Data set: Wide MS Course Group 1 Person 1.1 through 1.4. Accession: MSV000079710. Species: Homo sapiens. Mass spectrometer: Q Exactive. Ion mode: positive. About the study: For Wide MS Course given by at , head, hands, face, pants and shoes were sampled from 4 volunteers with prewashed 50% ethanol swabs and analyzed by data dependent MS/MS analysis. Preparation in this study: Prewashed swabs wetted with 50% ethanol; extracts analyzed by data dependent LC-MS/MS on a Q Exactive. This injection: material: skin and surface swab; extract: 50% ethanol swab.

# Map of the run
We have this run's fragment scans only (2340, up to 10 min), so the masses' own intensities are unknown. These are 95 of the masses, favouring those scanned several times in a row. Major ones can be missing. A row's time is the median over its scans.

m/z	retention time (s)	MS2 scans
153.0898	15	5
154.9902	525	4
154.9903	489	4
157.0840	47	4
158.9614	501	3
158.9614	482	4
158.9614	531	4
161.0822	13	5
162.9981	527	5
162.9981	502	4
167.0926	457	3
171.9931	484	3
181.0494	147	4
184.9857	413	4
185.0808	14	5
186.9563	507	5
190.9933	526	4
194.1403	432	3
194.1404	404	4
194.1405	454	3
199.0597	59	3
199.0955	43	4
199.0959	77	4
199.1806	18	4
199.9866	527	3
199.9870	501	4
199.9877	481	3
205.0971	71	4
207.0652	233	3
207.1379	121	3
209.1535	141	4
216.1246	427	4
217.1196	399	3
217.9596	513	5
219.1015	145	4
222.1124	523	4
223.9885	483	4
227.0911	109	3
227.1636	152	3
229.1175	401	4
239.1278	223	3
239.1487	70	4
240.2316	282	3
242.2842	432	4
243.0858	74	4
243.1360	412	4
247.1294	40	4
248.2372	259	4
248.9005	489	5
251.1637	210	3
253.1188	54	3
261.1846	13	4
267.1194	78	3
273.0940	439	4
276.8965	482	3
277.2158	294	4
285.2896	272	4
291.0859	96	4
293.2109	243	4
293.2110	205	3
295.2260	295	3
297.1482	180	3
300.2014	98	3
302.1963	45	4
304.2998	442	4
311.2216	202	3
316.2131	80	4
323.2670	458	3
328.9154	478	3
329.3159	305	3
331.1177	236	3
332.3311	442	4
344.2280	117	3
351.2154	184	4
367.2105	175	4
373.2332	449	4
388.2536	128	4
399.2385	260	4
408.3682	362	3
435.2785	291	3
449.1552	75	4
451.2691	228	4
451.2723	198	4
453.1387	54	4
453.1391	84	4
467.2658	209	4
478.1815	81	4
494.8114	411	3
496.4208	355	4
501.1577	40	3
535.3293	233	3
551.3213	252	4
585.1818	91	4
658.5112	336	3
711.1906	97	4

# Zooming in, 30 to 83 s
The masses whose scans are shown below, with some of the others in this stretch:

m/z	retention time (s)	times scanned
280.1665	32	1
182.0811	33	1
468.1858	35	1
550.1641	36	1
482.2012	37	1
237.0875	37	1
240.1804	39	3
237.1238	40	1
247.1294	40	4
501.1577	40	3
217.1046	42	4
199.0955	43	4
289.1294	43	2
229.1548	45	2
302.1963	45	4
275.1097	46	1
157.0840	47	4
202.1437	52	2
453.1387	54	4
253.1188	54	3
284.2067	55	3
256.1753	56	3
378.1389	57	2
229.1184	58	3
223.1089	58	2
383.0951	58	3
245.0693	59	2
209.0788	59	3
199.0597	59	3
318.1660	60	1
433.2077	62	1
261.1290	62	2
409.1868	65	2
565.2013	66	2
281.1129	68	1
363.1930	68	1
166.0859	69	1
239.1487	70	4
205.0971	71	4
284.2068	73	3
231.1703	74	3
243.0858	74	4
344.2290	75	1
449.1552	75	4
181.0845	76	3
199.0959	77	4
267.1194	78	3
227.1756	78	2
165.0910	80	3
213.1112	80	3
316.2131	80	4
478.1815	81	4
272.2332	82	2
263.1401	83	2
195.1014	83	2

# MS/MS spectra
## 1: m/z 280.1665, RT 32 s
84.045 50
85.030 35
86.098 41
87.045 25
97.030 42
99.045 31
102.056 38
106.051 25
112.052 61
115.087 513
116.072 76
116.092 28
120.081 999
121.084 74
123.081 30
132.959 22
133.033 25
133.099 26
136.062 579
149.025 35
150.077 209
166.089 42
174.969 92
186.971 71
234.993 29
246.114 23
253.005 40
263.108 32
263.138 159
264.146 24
By mass alone: 120.081 C8H10N+, 115.087 C5H11N2O+. Commonly read as 120.081 (phenylalanine immonium), though other structures fit.

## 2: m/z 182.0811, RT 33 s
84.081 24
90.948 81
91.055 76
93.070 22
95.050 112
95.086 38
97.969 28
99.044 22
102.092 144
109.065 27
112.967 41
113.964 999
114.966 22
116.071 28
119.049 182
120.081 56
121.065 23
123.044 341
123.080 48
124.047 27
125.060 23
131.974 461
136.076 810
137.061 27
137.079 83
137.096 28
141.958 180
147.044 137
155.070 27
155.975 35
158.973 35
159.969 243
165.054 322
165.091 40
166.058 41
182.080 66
Composition C9H12NO3+; not identified further.

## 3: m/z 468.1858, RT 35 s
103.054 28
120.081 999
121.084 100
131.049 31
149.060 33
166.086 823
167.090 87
By mass alone: 120.081 C8H10N+. Commonly read as 120.081 (phenylalanine immonium), though other structures fit.

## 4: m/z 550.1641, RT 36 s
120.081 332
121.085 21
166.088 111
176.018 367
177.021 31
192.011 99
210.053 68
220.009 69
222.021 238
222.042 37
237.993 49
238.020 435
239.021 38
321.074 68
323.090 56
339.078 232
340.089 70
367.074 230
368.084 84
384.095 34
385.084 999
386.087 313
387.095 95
By mass alone: 120.081 C8H10N+. Commonly read as 120.081 (phenylalanine immonium), though other structures fit. Formula candidates: C28H28N3O7S+, score 0.16.

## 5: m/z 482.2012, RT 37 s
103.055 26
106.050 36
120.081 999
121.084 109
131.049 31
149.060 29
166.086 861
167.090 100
By mass alone: 120.081 C8H10N+. Commonly read as 120.081 (phenylalanine immonium), though other structures fit.

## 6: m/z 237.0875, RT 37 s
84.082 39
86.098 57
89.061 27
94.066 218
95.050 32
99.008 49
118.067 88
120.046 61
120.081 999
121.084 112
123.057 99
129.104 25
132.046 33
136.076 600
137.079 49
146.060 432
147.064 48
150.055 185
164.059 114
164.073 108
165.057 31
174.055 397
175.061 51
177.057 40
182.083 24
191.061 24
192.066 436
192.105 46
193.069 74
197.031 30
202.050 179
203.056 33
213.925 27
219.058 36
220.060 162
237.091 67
[M+H]+ of C11H12N2O4, probably Formylkynurenine, NC(CC(=O)c1ccccc1NC=O)C(=O)O.
Fragment ions: 220.060 C11H10NO4+ (NH3 lost); 202.050 C11H8NO3+ (H2O + NH3 lost); 192.066 C10H10NO3+ (CH3NO lost); 174.055 C10H8NO2+ (CH5NO2 lost); 164.059 C8H8N2O2+•; 150.055 C8H8NO2+ (C3H5NO2 lost); 146.060 C9H8NO+ (C2H5NO3 lost); 136.076 C8H10NO+ (C3H3NO3 lost); 120.081 C8H10N+ (C3H3NO4 lost); 99.008 C4H3O3+ (C7H10N2O lost); 94.066 C6H8N+ (C5H5NO4 lost)
Structure candidates for C11H12N2O4 [M+H]+, most likely first: 0.78 Formylkynurenine, NC(CC(=O)c1ccccc1NC=O)C(=O)O; 0.05 4-(2-aminophenyl)-2-formamido-4-oxobutanoic acid, Nc1ccccc1C(=O)CC(NC=O)C(=O)O; 0.17 something else

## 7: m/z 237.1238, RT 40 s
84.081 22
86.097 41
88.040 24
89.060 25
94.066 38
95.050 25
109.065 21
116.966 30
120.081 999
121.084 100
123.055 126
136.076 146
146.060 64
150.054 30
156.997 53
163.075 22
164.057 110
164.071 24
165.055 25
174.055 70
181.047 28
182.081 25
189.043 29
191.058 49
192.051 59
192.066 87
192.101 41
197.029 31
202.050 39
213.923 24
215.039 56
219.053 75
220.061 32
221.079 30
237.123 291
Likely formula C12H16N2O3 ([M+H]+, ion C12H17N2O3+). Class: Carboxylic acids and derivatives.
Fragment ions: 237.123 C12H17N2O3+ precursor; 192.101 C11H14NO2+ (CH3NO lost); 192.066 C10H10NO3+ (C2H7N lost); 174.055 C10H8NO2+; 146.060 C9H8NO+ (C3H9NO2 lost); 136.076 C8H10NO+ (C4H7NO2 lost); 123.055 C6H7N2O+ (C6H10O2 lost); 120.081 C8H10N+ (C4H7NO3 lost); 86.097 C5H12N+ (C7H5NO3 lost)

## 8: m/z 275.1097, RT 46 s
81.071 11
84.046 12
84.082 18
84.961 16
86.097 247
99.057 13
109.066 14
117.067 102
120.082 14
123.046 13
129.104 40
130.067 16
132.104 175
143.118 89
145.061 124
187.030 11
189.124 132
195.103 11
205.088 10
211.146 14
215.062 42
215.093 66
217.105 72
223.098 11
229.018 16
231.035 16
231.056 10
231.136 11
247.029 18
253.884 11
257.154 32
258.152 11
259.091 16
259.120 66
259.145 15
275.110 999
By mass alone: 145.061 C5H9N2O3+, 143.118 C7H15N2O+.

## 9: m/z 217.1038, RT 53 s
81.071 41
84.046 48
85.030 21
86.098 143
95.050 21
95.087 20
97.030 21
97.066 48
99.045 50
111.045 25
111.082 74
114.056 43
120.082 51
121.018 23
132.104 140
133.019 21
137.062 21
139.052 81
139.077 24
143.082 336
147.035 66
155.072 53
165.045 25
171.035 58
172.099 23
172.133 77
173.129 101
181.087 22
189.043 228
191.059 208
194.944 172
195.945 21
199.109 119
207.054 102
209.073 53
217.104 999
By mass alone: 143.082 C6H11N2O2+.

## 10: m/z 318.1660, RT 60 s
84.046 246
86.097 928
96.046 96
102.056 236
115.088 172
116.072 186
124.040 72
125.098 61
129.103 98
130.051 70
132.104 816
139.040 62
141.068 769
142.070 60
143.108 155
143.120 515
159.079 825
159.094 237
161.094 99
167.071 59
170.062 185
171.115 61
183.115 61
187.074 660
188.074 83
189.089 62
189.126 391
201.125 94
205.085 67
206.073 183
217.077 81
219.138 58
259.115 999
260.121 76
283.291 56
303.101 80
Likely formula C13H23N3O6 ([M+H]+, ion C13H24N3O6+).
Fragment ions: 259.115 C10H17N3O5+•; 189.126 C11H15N3+•; 187.074 C10H9N3O+•; 159.079 C9H9N3+•; 130.051 C5H8NO3+ (C8H16N2O3 lost); 86.097 C5H12N+

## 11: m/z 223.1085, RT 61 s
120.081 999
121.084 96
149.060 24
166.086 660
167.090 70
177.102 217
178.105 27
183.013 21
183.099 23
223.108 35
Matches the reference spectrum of Glycyl-L-phenylalanine. Formula C11H14N2O3, ion [M+H]+, structure NCC(=O)NC(Cc1ccccc1)C(=O)O. Belongs to Organic acids and derivatives > Carboxylic acids and derivatives.
Fragment ions: 223.108 C11H15N2O3+ precursor; 177.102 C10H13N2O+ (CH2O2 lost); 166.086 C9H12NO2+ (C2H3NO lost); 149.060 C9H9O2+ (C2H6N2O lost); 120.081 C8H10N+ phenylalanine immonium

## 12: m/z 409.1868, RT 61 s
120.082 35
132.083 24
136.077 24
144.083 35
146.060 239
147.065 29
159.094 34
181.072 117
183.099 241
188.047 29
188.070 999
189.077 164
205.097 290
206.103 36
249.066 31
[2M+H]+ of C11H12N2O2. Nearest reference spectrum Tryptophan, c1cccc2c(CC(N)C(=O)O)c[nH]c12; the fit is partial, so an isomer is as likely. Compound class: Organoheterocyclic compounds > Indoles and derivatives.
Fragment ions: 205.097 C11H13N2O2+; 188.070 C11H10NO2+; 146.060 C9H8NO+

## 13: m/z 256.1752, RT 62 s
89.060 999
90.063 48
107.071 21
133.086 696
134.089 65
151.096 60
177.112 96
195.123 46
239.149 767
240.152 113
C10H22O6, seen as [M+NH4]+; assigned to pentaethylene glycol, OCCOCCOCCOCCOCCO. Class: Organooxygen compounds.
Fragment ions: 239.149 C10H23O6+ (NH3 lost); 195.123 C8H19O5+ (C2H7NO lost); 177.112 C8H17O4+; 151.096 C6H15O4+ (C4H11NO2 lost); 133.086 C6H13O3+; 89.060 C4H9O2+
Structure candidates for C10H22O6 [M+NH4]+, most likely first: 0.91 pentaethylene glycol, OCCOCCOCCOCCOCCO; 0.09 something else

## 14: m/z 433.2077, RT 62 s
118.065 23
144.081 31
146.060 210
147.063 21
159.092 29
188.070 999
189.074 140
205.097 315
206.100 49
Likely formula C21H28N4O6 ([M+H]+, ion C21H29N4O6+).
Fragment ions: 205.097 C11H13N2O2+; 188.070 C11H10NO2+; 146.060 C9H8NO+

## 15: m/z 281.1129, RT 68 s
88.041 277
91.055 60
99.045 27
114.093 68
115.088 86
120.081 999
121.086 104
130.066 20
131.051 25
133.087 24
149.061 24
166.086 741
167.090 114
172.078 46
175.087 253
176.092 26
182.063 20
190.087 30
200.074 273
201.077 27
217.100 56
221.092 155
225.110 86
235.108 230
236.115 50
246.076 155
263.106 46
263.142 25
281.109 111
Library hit: Asp-Phe; C13H16N2O5; [M+H]+; NC(CC(=O)O)C(=O)NC(Cc1ccccc1)C(=O)O. Class: Organic acids and derivatives > Carboxylic acids and derivatives.
Fragment ions: 246.076 C13H12NO4+ (H2O + NH3 lost); 235.108 C12H15N2O3+ (CH2O2 lost); 221.092 C11H13N2O3+ (C2H4O2 lost); 190.087 C11H12NO2+ (C2H5NO3 lost); 175.087 C10H11N2O+ (C3H6O4 lost); 166.086 C9H12NO2+ (C4H5NO3 lost); 120.081 C8H10N+ phenylalanine immonium

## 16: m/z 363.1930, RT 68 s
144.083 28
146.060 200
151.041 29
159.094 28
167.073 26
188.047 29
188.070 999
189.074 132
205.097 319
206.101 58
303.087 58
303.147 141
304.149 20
Ion formula probably C19H27N2O5+.
Fragment ions: 303.147 C17H21NO4+•; 205.097 C11H13N2O2+ (C8H14O3 lost); 188.070 C11H10NO2+ (C8H17NO3 lost); 146.060 C9H8NO+

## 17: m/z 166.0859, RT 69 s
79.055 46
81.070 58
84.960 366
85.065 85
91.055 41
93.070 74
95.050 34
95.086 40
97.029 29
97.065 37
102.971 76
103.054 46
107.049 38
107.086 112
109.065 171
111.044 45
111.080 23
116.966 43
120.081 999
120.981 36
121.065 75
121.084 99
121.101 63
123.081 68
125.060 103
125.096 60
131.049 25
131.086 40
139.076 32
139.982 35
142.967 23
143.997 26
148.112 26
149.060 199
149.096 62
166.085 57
Likely formula C9H11NO2 ([M+H]+, ion C9H12NO2+).
Fragment ions: 166.085 C9H12NO2+ precursor; 149.060 C9H9O2+ (NH3 lost); 125.060 C7H9O2+ (C2H3N lost); 123.081 C8H11O+ (HNCO lost); 121.065 C8H9O+ (CH3NO lost); 120.081 C8H10N+ (CH2O2 lost); 111.044 C6H7O2+ (C3H5N lost); 109.065 C7H9O+ (C2H3NO lost); 107.086 C8H11+ (CHNO2 lost); 103.054 C8H7+ (CH5NO2 lost); 95.086 C7H11+ (C2HNO2 lost); 93.070 C7H9+ (C2H3NO2 lost); 91.055 C7H7+ (C2H5NO2 lost); 85.065 C5H9O+ (C4H3NO lost); 81.070 C6H9+ (C3H3NO2 lost); 79.055 C6H7+ (C3H5NO2 lost)

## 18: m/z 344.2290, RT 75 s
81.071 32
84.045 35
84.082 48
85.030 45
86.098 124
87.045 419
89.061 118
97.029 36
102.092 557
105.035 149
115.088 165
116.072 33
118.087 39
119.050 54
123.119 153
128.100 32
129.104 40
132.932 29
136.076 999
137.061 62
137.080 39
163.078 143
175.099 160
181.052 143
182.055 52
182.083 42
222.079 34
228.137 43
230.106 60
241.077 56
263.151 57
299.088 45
Ion formula probably C14H34NO8+. A better scan would help confirm this.
Fragment ions: 175.099 C11H13NO+•; 87.045 C4H7O2+

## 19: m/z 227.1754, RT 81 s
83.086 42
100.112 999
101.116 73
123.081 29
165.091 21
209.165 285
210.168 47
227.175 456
Composition C12H23N2O2+; not identified further.
Fragment ions: 227.175 C12H23N2O2+ precursor; 209.165 C12H21N2O+ (H2O lost); 100.112 C6H14N+ (C6H9NO2 lost); 83.086 C6H11+ (C6H12N2O2 lost)

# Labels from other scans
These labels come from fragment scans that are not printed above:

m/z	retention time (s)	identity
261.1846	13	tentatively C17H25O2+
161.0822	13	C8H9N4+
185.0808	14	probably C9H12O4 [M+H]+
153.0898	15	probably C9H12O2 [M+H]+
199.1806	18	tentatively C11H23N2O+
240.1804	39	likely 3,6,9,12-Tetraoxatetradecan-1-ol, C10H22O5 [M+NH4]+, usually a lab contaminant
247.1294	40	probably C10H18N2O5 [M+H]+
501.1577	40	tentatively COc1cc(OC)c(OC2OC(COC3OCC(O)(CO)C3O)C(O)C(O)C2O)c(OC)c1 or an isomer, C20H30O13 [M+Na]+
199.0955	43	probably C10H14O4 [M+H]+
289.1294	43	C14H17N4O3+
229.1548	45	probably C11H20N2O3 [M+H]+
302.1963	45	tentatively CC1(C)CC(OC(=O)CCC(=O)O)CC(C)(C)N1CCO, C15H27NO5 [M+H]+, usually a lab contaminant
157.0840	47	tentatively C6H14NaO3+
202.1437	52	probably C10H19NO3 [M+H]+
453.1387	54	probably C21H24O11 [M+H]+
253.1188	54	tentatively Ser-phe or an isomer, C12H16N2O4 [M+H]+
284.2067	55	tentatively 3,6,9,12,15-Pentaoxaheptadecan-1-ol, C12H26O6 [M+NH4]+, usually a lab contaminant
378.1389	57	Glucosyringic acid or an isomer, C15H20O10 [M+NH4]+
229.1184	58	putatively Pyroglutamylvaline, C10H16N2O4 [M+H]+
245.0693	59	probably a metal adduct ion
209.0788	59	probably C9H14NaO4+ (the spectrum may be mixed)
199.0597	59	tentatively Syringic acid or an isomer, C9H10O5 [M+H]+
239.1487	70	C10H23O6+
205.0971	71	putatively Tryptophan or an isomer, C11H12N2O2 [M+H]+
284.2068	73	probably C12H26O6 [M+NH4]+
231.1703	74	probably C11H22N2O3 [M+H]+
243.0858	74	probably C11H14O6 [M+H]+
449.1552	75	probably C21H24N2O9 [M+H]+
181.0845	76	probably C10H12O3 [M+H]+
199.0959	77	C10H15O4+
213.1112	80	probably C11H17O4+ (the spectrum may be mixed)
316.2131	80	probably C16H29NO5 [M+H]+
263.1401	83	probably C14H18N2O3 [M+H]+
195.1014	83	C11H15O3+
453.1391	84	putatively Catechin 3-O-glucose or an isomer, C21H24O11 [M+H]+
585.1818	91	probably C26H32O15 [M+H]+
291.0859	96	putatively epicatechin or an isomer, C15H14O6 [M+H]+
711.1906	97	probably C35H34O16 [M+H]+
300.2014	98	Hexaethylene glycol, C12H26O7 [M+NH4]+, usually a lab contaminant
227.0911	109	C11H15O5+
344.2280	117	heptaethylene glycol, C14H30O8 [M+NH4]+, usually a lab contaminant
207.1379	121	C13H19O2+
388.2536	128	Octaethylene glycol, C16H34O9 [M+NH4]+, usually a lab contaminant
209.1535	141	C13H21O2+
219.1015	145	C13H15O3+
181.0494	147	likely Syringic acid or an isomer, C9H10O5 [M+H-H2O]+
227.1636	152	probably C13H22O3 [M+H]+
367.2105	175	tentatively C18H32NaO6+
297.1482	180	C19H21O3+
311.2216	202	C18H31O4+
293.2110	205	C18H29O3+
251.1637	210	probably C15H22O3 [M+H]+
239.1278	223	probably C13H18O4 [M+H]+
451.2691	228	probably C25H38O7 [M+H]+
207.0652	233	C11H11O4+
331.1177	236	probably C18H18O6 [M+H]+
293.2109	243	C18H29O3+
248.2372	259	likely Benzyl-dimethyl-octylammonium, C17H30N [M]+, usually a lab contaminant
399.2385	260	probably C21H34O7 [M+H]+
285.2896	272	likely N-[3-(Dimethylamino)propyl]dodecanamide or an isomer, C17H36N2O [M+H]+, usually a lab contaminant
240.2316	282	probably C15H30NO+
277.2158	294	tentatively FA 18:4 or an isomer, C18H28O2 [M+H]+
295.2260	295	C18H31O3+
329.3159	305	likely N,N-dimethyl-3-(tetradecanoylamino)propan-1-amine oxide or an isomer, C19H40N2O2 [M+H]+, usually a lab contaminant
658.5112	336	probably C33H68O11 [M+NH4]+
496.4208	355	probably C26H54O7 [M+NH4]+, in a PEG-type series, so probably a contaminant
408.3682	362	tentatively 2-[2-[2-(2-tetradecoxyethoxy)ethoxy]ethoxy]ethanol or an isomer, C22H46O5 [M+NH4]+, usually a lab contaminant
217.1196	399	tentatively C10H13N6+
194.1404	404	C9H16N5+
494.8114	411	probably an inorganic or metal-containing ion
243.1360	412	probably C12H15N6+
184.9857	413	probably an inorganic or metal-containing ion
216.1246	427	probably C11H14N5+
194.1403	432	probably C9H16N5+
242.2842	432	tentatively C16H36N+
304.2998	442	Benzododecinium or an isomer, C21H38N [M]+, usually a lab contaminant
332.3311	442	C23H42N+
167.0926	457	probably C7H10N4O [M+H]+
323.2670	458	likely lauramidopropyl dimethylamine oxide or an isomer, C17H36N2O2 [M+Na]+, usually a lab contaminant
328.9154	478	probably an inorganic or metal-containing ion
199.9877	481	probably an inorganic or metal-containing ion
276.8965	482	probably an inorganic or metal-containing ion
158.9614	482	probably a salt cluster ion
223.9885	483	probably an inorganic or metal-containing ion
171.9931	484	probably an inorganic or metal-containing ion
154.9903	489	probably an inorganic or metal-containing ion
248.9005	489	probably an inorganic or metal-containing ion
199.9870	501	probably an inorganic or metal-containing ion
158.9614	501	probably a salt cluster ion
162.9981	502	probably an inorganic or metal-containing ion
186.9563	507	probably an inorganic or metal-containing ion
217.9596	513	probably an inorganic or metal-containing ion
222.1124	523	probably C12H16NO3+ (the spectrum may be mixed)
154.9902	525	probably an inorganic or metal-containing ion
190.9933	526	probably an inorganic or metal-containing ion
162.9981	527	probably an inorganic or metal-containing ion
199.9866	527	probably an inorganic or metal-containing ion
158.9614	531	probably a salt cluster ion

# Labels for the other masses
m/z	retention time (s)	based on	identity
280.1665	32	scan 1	not assigned
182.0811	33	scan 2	probably C9H12NO3+
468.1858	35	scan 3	not assigned
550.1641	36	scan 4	not assigned
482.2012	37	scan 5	not assigned
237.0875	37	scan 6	likely Formylkynurenine, C11H12N2O4 [M+H]+
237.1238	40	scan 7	probably C12H16N2O3 [M+H]+
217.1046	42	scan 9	not assigned
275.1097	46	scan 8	not assigned
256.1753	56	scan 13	pentaethylene glycol, C10H22O6 [M+NH4]+, usually a lab contaminant
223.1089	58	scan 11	putatively Glycyl-L-phenylalanine, C11H14N2O3 [M+H]+
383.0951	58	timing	probably [M+Na]+ of the molecule that gives 378.1389 (Glucosyringic acid or an isomer)
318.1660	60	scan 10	probably C13H23N3O6 [M+H]+
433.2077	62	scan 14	probably C21H28N4O6 [M+H]+
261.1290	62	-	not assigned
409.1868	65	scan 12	tentatively Tryptophan or an isomer, C11H12N2O2 [2M+H]+
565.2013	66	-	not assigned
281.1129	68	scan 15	putatively Asp-Phe, C13H16N2O5 [M+H]+
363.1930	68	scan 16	tentatively C19H27N2O5+
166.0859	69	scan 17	probably C9H11NO2 [M+H]+
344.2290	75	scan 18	tentatively C14H34NO8+
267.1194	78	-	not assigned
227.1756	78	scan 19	C12H23N2O2+
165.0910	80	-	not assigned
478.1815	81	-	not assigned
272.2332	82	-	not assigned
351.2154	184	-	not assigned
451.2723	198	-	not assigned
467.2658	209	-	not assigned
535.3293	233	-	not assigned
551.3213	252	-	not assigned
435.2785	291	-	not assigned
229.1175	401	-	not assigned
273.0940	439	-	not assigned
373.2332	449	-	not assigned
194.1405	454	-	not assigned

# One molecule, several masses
- At 57 s, 2 masses probably come from one molecule, Glucosyringic acid or an isomer (C15H20O10): 378.1389 [M+NH4]+ and 383.0951 [M+Na]+.